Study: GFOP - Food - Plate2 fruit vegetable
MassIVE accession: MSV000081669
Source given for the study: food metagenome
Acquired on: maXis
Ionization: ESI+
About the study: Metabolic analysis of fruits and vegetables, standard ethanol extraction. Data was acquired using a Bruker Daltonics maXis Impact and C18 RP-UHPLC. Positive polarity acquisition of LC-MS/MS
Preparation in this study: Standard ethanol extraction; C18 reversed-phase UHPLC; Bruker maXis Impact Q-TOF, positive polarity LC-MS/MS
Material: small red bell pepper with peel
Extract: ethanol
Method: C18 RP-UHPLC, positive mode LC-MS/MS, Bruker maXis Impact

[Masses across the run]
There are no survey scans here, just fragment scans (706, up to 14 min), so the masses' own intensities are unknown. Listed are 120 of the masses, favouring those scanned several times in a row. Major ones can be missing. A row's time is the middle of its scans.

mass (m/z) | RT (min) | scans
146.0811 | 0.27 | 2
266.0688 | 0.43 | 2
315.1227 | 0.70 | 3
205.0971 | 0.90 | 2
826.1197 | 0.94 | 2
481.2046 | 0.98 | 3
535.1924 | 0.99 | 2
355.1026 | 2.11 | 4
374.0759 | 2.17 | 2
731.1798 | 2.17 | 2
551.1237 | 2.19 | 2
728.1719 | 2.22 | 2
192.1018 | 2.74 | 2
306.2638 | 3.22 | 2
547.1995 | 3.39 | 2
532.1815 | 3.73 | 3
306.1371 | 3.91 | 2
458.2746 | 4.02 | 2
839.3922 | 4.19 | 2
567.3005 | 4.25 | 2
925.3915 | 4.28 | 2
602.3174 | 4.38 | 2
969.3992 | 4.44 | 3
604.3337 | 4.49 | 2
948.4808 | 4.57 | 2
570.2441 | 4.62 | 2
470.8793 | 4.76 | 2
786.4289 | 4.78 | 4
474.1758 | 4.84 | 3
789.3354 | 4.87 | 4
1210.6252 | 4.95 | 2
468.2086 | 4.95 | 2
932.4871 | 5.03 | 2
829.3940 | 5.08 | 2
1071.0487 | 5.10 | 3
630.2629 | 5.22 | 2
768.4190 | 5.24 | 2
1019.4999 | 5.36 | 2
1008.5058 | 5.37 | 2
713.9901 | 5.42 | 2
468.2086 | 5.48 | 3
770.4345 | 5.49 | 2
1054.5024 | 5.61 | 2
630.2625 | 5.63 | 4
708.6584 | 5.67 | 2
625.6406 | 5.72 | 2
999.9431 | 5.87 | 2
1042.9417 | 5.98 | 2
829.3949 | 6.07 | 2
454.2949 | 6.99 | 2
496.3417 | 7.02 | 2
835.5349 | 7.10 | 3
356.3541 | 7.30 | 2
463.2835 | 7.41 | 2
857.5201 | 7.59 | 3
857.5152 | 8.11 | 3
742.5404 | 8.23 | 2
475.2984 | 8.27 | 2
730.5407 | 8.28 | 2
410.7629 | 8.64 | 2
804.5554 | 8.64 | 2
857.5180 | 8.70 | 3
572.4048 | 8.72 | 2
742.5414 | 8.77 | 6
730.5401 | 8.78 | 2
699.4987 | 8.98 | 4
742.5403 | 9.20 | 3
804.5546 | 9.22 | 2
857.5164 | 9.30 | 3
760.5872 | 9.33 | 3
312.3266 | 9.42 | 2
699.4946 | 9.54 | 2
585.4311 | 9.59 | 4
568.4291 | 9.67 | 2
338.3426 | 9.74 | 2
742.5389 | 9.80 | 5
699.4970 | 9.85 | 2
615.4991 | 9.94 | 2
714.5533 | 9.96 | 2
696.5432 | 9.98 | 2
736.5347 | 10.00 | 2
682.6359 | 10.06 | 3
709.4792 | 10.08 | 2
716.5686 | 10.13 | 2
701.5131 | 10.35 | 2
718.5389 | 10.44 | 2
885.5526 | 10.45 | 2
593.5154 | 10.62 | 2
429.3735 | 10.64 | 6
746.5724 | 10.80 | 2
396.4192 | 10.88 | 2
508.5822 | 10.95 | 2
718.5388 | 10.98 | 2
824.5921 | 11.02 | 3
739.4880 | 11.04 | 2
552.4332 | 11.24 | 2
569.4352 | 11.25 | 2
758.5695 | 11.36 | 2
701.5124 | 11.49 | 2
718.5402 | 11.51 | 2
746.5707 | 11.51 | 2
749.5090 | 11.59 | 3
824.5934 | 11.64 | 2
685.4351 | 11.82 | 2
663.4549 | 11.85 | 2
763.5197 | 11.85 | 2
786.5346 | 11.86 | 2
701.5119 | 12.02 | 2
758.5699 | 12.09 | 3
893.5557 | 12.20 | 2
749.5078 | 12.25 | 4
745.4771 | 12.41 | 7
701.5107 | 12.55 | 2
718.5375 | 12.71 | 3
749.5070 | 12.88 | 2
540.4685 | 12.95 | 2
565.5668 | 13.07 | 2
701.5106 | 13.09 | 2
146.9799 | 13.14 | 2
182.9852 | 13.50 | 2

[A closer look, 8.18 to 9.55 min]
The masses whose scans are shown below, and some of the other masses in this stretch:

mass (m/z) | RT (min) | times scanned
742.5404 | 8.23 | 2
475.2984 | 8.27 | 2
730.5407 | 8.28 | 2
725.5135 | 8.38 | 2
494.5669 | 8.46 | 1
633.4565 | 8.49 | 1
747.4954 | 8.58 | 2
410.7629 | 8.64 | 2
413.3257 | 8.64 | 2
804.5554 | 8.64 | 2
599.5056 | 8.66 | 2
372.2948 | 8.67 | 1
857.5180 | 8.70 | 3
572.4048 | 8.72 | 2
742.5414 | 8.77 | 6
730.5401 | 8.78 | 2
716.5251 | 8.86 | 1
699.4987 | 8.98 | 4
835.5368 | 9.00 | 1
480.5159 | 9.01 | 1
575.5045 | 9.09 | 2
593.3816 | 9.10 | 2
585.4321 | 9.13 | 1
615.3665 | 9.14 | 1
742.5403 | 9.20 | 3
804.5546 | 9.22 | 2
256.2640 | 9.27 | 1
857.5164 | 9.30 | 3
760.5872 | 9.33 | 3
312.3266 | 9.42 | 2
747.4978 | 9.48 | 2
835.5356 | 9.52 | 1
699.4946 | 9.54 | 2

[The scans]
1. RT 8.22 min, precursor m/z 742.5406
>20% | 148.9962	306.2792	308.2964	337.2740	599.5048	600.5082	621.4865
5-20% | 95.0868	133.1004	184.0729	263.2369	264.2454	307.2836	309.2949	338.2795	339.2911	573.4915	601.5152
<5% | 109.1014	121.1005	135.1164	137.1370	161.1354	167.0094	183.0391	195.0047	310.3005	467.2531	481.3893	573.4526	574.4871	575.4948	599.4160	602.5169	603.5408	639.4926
Best ion formula, uncertain: C41H77NO8P+. Likely class: Glycerophospholipids.
Peak assignments: m/z 621.4865 C34H70O7P+ (C7H7NO lost); m/z 599.5048 C39H67O4+; m/z 574.4871 C36H64NO4+ (C5H13O4P lost); m/z 339.2911 C21H39O3+; m/z 337.2740 C21H37O3+; m/z 308.2964 C20H38NO+; m/z 306.2792 C20H36NO+; m/z 263.2369 C18H31O+; m/z 184.0729 C5H15NO4P+; m/z 133.1004 C10H13+; m/z 95.0868 C7H11+

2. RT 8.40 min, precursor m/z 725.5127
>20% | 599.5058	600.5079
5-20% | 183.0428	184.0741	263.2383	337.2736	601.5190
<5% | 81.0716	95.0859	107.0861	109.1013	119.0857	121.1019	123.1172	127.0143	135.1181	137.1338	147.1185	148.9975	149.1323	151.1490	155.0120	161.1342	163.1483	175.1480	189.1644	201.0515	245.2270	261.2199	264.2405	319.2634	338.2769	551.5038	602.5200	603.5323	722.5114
Ion C41H74O8P+, likely [M+H]+ of C41H73O8P; structure open.
Peak assignments: m/z 601.5190 C39H69O4+ (C2H5O4P lost); m/z 599.5058 C39H67O4+ (C2H7O4P lost); m/z 337.2736 C21H37O3+; m/z 263.2383 C18H31O+; m/z 183.0428 C5H12O5P+; m/z 123.1172 C9H15+; m/z 95.0859 C7H11+

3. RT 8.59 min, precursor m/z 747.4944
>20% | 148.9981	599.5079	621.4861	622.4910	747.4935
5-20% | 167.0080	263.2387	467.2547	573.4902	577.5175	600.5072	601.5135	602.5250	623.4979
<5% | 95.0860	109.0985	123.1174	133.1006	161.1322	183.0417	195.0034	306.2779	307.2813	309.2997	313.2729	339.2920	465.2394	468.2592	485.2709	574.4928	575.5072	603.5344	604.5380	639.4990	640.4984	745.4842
[M+Na]+ of C41H73O8P; a weak lead is CCCCCC=CCC=CCCCCCCCC(=O)OCC(COP(=O)(O)OCC)OC(=O)CCCCCCCC=CCC=CCCCCC or something close to it. Likely class: Glycerophospholipids.
Peak assignments: m/z 747.4935 C41H73NaO8P+ precursor; m/z 599.5079 C39H67O4+ (C2H6NaO4P lost); m/z 263.2387 C18H31O+; m/z 167.0080 C2H9NaO5P+; m/z 148.9981 C2H7NaO4P+; m/z 95.0860 C7H11+

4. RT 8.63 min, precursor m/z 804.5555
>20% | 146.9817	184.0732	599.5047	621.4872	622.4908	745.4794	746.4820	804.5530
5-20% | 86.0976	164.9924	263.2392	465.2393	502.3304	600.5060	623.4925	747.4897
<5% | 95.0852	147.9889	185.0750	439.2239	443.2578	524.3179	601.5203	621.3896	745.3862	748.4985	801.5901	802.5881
Ion C44H80NNaO8P+, likely [M+Na]+ of C44H80NO8P; structure open. Likely class: Glycerophospholipids.
Peak assignments: m/z 804.5530 C44H80NNaO8P+ precursor; m/z 747.4897 C41H73NaO8P+ (C3H7N lost); m/z 745.4794 C41H71NaO8P+ (C3H9N lost); m/z 263.2392 C18H31O+; m/z 164.9924 C2H7NaO5P+; m/z 146.9817 C2H5NaO4P+; m/z 95.0852 C7H11+; m/z 86.0976 C5H12N+

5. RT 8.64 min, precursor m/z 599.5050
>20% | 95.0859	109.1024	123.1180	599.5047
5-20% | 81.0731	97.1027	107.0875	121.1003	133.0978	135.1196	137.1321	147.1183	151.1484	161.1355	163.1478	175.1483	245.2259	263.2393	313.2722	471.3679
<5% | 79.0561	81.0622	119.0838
Small ions: 163.1478 C12H19+, 151.1484 C11H19+, 123.1180 C9H15+, 109.1024 C8H13+, 95.0859 C7H11+. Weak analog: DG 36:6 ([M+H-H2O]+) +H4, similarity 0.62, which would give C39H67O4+.

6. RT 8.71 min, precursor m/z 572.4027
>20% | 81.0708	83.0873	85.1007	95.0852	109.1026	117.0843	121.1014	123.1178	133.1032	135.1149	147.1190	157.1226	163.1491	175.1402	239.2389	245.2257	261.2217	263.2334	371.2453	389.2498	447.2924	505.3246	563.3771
Small ions: 163.1491 C12H19+, 123.1178 C9H15+, 121.1014 C9H13+, 95.0852 C7H11+, 85.1007 C6H13+, 81.0708 C6H9+.

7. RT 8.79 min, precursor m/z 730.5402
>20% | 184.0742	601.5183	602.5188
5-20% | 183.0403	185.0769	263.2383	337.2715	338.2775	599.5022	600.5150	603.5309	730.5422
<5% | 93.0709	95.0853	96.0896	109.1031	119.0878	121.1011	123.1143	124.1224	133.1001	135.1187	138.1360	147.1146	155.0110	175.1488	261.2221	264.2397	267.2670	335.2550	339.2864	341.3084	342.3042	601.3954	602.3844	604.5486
Lipid: PC 32:2 (C40H76NO8P, [M+H]+). Only the total of carbons and double bonds is known.
Peak assignments: m/z 730.5422 C40H77NO8P+ precursor; m/z 601.5183 C39H69O4+; m/z 600.5150 C35H71NO4P+ (C5H6O4 lost); m/z 599.5022 C39H67O4+; m/z 267.2670 C18H35O+; m/z 263.2383 C18H31O+; m/z 184.0742 C5H15NO4P+

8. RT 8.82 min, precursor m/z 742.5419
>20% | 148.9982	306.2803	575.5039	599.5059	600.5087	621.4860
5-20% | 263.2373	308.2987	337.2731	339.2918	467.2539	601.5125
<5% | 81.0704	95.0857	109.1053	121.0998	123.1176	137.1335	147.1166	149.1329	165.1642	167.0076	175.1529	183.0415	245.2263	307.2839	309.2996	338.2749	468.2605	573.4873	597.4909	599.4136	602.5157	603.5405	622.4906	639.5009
Best ion formula, uncertain: C41H77NO8P+. Likely class: Glycerophospholipids.
Peak assignments: m/z 621.4860 C34H70O7P+ (C7H7NO lost); m/z 599.5059 C39H67O4+; m/z 575.5039 C37H67O4+ (C4H10NO4P lost); m/z 339.2918 C21H39O3+; m/z 337.2731 C21H37O3+; m/z 306.2803 C20H36NO+; m/z 263.2373 C18H31O+; m/z 183.0415 C5H12O5P+; m/z 137.1335 C10H17+; m/z 95.0857 C7H11+

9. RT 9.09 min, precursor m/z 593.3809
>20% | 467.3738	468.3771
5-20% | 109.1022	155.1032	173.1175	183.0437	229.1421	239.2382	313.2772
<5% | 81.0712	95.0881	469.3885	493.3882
Ion C30H58O9P+, likely [M+H]+ of C30H57O9P; structure open.
Peak assignments: m/z 493.3882 C30H53O5+; m/z 469.3885 C28H53O5+ (C2H5O4P lost); m/z 467.3738 C28H51O5+ (C2H7O4P lost); m/z 239.2382 C16H31O+; m/z 183.0437 C12H7O2+; m/z 173.1175 C9H17O3+; m/z 109.1022 C8H13+
Structure candidates for C30H57O9P [M+H]+, most likely first: CCCCCCCCCCCCCCCC(=O)OCC(COP(=O)(O)OCC)OC(=O)CCCCCCCC=O (in silico): 0.20; something else: 0.80

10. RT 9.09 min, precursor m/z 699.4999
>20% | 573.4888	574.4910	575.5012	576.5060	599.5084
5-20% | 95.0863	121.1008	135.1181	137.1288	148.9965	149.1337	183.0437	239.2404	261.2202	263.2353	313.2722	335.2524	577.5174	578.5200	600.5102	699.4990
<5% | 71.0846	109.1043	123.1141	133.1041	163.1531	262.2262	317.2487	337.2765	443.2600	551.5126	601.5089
[M+H]+ of C39H71O8P; a weak lead is CCC=CCC=CCC=CCCCCCCCC(=O)OC(COC(=O)CCCCCCCCCCCCCCC)COP(=O)(O)OCC or something close to it. Likely class: Glycerophospholipids.
Peak assignments: m/z 699.4990 C39H72O8P+ precursor; m/z 599.5084 C39H67O4+; m/z 577.5174 C37H69O4+ (C2H3O4P lost); m/z 575.5012 C37H67O4+ (C2H5O4P lost); m/z 573.4888 C37H65O4+ (C2H7O4P lost); m/z 337.2765 C21H37O3+; m/z 317.2487 C21H33O2+; m/z 313.2722 C19H37O3+; m/z 261.2202 C18H29O+; m/z 183.0437 C12H7O2+; m/z 149.1337 C11H17+; m/z 135.1181 C10H15+; m/z 121.1008 C9H13+; m/z 95.0863 C7H11+; m/z 71.0846 C5H11+

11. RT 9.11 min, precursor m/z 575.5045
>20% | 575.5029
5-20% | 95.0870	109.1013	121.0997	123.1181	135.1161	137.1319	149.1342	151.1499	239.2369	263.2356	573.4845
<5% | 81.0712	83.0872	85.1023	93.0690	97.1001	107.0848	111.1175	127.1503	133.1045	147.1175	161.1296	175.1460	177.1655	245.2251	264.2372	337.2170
Ion C37H67O4+, likely [M+H-H2O]+ of C37H68O5; structure open. Likely class: Glycerolipids.
Peak assignments: m/z 575.5029 C37H67O4+ precursor; m/z 263.2356 C18H31O+; m/z 245.2251 C18H29+; m/z 239.2369 C16H31O+; m/z 147.1175 C11H15+; m/z 137.1319 C10H17+; m/z 135.1161 C10H15+; m/z 123.1181 C9H15+; m/z 111.1175 C8H15+; m/z 109.1013 C8H13+; m/z 107.0848 C8H11+; m/z 93.0690 C7H9+; m/z 85.1023 C6H13+; m/z 81.0712 C6H9+

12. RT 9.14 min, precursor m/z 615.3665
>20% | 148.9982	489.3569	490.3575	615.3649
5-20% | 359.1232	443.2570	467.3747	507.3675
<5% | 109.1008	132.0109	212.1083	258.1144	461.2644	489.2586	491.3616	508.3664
Appears at about the same time as scan 9, and the two masses fit one molecule, C30H57O9P, as [M+H]+ there and [M+Na]+ here. So this ion is probably C30H57NaO9P+.
Peak assignments: m/z 615.3649 C30H57NaO9P+ precursor; m/z 489.3569 C28H50NaO5+ (C2H7O4P lost); m/z 359.1232 C14H25NaO7P+; m/z 148.9982 C2H7NaO4P+
Structure candidates for C30H57O9P [M+Na]+, most likely first: CCCCCCCCCCCCCCCC(=O)OCC(COP(=O)(O)OCC)OC(=O)CCCCCCCC=O (in silico): 0.20; something else: 0.80

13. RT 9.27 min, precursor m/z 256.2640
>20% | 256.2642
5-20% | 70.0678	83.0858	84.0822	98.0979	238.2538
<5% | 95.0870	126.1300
Ion formula C16H34NO+; adduct and structure open. A better scan would help confirm this.

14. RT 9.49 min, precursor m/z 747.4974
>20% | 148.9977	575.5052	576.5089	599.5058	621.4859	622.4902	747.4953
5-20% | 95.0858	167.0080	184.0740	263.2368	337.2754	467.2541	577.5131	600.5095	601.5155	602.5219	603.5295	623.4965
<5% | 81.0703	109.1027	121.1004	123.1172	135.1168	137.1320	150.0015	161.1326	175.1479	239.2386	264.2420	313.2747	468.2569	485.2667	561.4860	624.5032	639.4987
[M+Na]+ of C41H73O8P; a weak lead is CCCCCC=CCC=CCCCCCCCC(=O)OCC(COP(=O)(O)OCC)OC(=O)CCCCCCCC=CCC=CCCCCC or something close to it.
Peak assignments: m/z 747.4953 C41H73NaO8P+ precursor; m/z 337.2754 C21H37O3+; m/z 167.0080 C2H9NaO5P+; m/z 148.9977 C2H7NaO4P+; m/z 95.0858 C7H11+
Structure candidates for C41H73O8P [M+Na]+, most likely first: CCCCCC=CCC=CCCCCCCCC(=O)OCC(COP(=O)(O)OCC)OC(=O)CCCCCCCC=CCC=CCCCCC: 0.43; something else: 0.57

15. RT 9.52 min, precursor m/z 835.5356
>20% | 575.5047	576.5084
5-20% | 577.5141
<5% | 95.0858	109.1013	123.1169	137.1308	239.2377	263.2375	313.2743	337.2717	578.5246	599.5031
Tentatively the lipid PI 34:2 (C43H79O13P, [M+H]+).
Peak assignments: m/z 575.5047 C37H67O4+; m/z 313.2743 C19H37O3+; m/z 263.2375 C18H31O+; m/z 239.2377 C16H31O+

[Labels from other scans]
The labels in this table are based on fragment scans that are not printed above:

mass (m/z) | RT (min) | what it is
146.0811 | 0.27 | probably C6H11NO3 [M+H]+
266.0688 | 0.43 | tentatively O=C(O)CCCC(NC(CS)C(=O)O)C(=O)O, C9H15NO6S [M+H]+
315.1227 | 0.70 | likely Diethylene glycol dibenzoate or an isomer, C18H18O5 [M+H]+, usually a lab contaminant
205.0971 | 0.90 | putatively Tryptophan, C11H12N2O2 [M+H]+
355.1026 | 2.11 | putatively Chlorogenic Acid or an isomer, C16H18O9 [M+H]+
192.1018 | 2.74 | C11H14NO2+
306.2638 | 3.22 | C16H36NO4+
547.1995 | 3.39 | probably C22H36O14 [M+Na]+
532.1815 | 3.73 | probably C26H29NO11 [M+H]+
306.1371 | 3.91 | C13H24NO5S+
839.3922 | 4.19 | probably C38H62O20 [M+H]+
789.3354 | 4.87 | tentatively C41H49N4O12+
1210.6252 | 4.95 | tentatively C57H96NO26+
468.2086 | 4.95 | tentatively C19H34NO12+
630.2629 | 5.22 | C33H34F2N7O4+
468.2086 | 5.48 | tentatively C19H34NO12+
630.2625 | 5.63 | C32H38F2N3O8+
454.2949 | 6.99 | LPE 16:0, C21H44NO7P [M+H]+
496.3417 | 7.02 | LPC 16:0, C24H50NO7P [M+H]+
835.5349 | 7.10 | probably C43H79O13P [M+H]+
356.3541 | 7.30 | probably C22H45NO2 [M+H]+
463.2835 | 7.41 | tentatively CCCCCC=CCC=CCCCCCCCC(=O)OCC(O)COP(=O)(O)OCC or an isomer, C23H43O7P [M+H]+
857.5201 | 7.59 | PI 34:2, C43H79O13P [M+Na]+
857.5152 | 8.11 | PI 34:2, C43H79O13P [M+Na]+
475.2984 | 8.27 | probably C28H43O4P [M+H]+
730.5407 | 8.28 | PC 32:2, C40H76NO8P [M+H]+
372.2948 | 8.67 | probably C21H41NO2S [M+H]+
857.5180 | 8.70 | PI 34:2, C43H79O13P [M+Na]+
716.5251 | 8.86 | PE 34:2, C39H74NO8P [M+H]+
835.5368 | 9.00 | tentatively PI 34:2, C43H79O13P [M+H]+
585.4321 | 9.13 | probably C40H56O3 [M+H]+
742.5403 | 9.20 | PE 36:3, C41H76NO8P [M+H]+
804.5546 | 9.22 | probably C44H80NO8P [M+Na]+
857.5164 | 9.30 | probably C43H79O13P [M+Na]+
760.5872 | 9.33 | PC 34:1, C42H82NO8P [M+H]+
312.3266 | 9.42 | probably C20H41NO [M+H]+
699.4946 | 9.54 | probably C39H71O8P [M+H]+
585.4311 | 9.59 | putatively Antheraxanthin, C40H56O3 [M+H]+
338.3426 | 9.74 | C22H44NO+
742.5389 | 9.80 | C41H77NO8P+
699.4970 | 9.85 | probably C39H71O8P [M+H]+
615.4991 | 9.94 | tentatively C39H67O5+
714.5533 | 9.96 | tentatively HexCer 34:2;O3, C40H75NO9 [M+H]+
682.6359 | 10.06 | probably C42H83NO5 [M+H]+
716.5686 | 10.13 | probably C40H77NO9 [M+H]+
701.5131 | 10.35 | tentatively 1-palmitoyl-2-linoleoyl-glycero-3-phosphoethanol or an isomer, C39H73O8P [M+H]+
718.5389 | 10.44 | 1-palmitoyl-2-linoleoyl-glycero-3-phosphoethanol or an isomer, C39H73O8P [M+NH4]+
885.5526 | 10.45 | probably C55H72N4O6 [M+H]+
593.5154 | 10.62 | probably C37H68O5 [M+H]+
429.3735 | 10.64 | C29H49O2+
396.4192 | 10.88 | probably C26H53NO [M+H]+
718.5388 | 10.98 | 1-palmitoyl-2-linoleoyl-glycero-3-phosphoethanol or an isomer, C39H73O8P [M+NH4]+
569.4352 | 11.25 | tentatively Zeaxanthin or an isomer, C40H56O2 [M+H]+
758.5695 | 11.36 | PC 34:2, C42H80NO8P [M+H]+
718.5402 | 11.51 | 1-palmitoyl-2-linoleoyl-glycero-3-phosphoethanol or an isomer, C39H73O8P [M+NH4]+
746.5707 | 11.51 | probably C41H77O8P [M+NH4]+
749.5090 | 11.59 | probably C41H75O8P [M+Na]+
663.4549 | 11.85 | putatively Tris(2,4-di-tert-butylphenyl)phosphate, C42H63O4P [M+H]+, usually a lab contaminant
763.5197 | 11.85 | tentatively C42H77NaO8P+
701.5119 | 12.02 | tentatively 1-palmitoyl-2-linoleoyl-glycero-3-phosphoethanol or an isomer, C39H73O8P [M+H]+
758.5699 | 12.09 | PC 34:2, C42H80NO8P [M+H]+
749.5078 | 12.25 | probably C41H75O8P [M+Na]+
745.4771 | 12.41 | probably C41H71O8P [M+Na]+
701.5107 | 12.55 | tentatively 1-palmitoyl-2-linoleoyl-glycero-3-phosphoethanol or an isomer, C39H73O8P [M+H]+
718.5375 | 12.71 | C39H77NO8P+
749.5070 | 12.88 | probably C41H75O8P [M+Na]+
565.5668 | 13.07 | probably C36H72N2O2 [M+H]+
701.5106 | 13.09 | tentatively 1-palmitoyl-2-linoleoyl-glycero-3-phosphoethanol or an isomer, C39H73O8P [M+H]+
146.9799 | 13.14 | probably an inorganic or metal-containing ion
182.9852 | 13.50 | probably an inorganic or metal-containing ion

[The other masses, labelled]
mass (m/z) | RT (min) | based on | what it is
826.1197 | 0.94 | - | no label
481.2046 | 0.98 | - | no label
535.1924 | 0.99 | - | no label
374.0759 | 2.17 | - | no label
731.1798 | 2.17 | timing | probably [2M+Na]+ of the molecule that gives 355.1026 (putatively Chlorogenic Acid or an isomer)
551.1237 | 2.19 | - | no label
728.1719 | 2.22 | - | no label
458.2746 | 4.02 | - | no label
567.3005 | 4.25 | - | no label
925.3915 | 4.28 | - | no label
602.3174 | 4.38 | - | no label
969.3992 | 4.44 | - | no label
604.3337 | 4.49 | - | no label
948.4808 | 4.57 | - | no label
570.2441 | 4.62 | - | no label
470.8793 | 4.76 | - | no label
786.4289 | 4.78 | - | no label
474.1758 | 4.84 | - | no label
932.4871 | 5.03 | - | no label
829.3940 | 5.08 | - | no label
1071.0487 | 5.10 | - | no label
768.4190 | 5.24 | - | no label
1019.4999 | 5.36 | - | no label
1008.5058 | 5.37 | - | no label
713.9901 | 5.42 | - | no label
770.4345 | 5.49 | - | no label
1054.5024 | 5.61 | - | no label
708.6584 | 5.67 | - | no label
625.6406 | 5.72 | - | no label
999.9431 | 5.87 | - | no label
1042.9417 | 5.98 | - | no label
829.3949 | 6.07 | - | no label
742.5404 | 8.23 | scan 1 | tentatively C41H77NO8P+
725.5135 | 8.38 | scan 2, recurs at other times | probably C41H73O8P [M+H]+ (perhaps background, or a peak's tail)
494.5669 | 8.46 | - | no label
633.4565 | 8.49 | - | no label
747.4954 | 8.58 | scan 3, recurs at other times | tentatively CCCCCC=CCC=CCCCCCCCC(=O)OCC(COP(=O)(O)OCC)OC(=O)CCCCCCCC=CCC=CCCCCC or an isomer, C41H73O8P [M+Na]+ (perhaps background, or a peak's tail)
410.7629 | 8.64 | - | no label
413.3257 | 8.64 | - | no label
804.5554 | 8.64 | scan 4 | probably C44H80NO8P [M+Na]+
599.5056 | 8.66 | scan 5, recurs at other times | no label (perhaps background, or a peak's tail)
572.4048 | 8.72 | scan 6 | no label
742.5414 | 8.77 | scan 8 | tentatively C41H77NO8P+
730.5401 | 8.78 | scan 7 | PC 32:2, C40H76NO8P [M+H]+
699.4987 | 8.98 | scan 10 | tentatively CCC=CCC=CCC=CCCCCCCCC(=O)OC(COC(=O)CCCCCCCCCCCCCCC)COP(=O)(O)OCC or an isomer, C39H71O8P [M+H]+
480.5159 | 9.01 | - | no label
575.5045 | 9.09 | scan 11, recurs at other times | probably C37H68O5 [M+H-H2O]+ (perhaps background, or a peak's tail)
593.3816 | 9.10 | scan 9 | probably C30H57O9P [M+H]+
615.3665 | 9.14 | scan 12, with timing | probably [M+Na]+ of the molecule that gives 593.3816 (C30H57O9P)
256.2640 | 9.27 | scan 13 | probably C16H34NO+
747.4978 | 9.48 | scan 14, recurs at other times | tentatively CCCCCC=CCC=CCCCCCCCC(=O)OCC(COP(=O)(O)OCC)OC(=O)CCCCCCCC=CCC=CCCCCC or an isomer, C41H73O8P [M+Na]+ (perhaps background, or a peak's tail)
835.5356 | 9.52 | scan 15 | tentatively PI 34:2, C43H79O13P [M+H]+
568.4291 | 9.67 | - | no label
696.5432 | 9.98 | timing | probably [M+H-H2O]+ of the molecule that gives 714.5533 (tentatively HexCer 34:2;O3)
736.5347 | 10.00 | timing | probably [M+Na]+ of the molecule that gives 714.5533 (tentatively HexCer 34:2;O3)
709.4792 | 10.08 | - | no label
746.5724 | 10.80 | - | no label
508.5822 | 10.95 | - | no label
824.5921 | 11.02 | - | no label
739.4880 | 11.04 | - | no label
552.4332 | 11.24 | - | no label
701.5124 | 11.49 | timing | probably [M+H]+ of the molecule that gives 718.5402 (C39H73O8P)
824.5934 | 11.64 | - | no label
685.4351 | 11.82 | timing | probably [M+Na]+ of the molecule that gives 663.4549 (putatively Tris(2,4-di-tert-butylphenyl)phosphate), usually a lab contaminant
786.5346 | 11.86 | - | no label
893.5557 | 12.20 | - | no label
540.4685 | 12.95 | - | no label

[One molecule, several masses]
- At 2.11 min, 2 masses probably come from one molecule, putatively Chlorogenic Acid or an isomer (C16H18O9): 355.1026 [M+H]+ and 731.1798 [2M+Na]+.
- At 9.10 min, 2 masses probably come from one molecule, C30H57O9P: 593.3816 [M+H]+ and 615.3665 [M+Na]+.
- At 9.96 min, 3 masses probably come from one molecule, tentatively HexCer 34:2;O3 (C40H75NO9): 714.5533 [M+H]+, 736.5347 [M+Na]+ and 696.5432 [M+H-H2O]+.
- At 11.51 min, 2 masses probably come from one molecule, 1-palmitoyl-2-linoleoyl-glycero-3-phosphoethanol or an isomer (C39H73O8P): 718.5402 [M+NH4]+ and 701.5124 [M+H]+.
- At 11.85 min, 2 masses probably come from one molecule, putatively Tris(2,4-di-tert-butylphenyl)phosphate (C42H63O4P), usually a lab contaminant: 663.4549 [M+H]+ and 685.4351 [M+Na]+.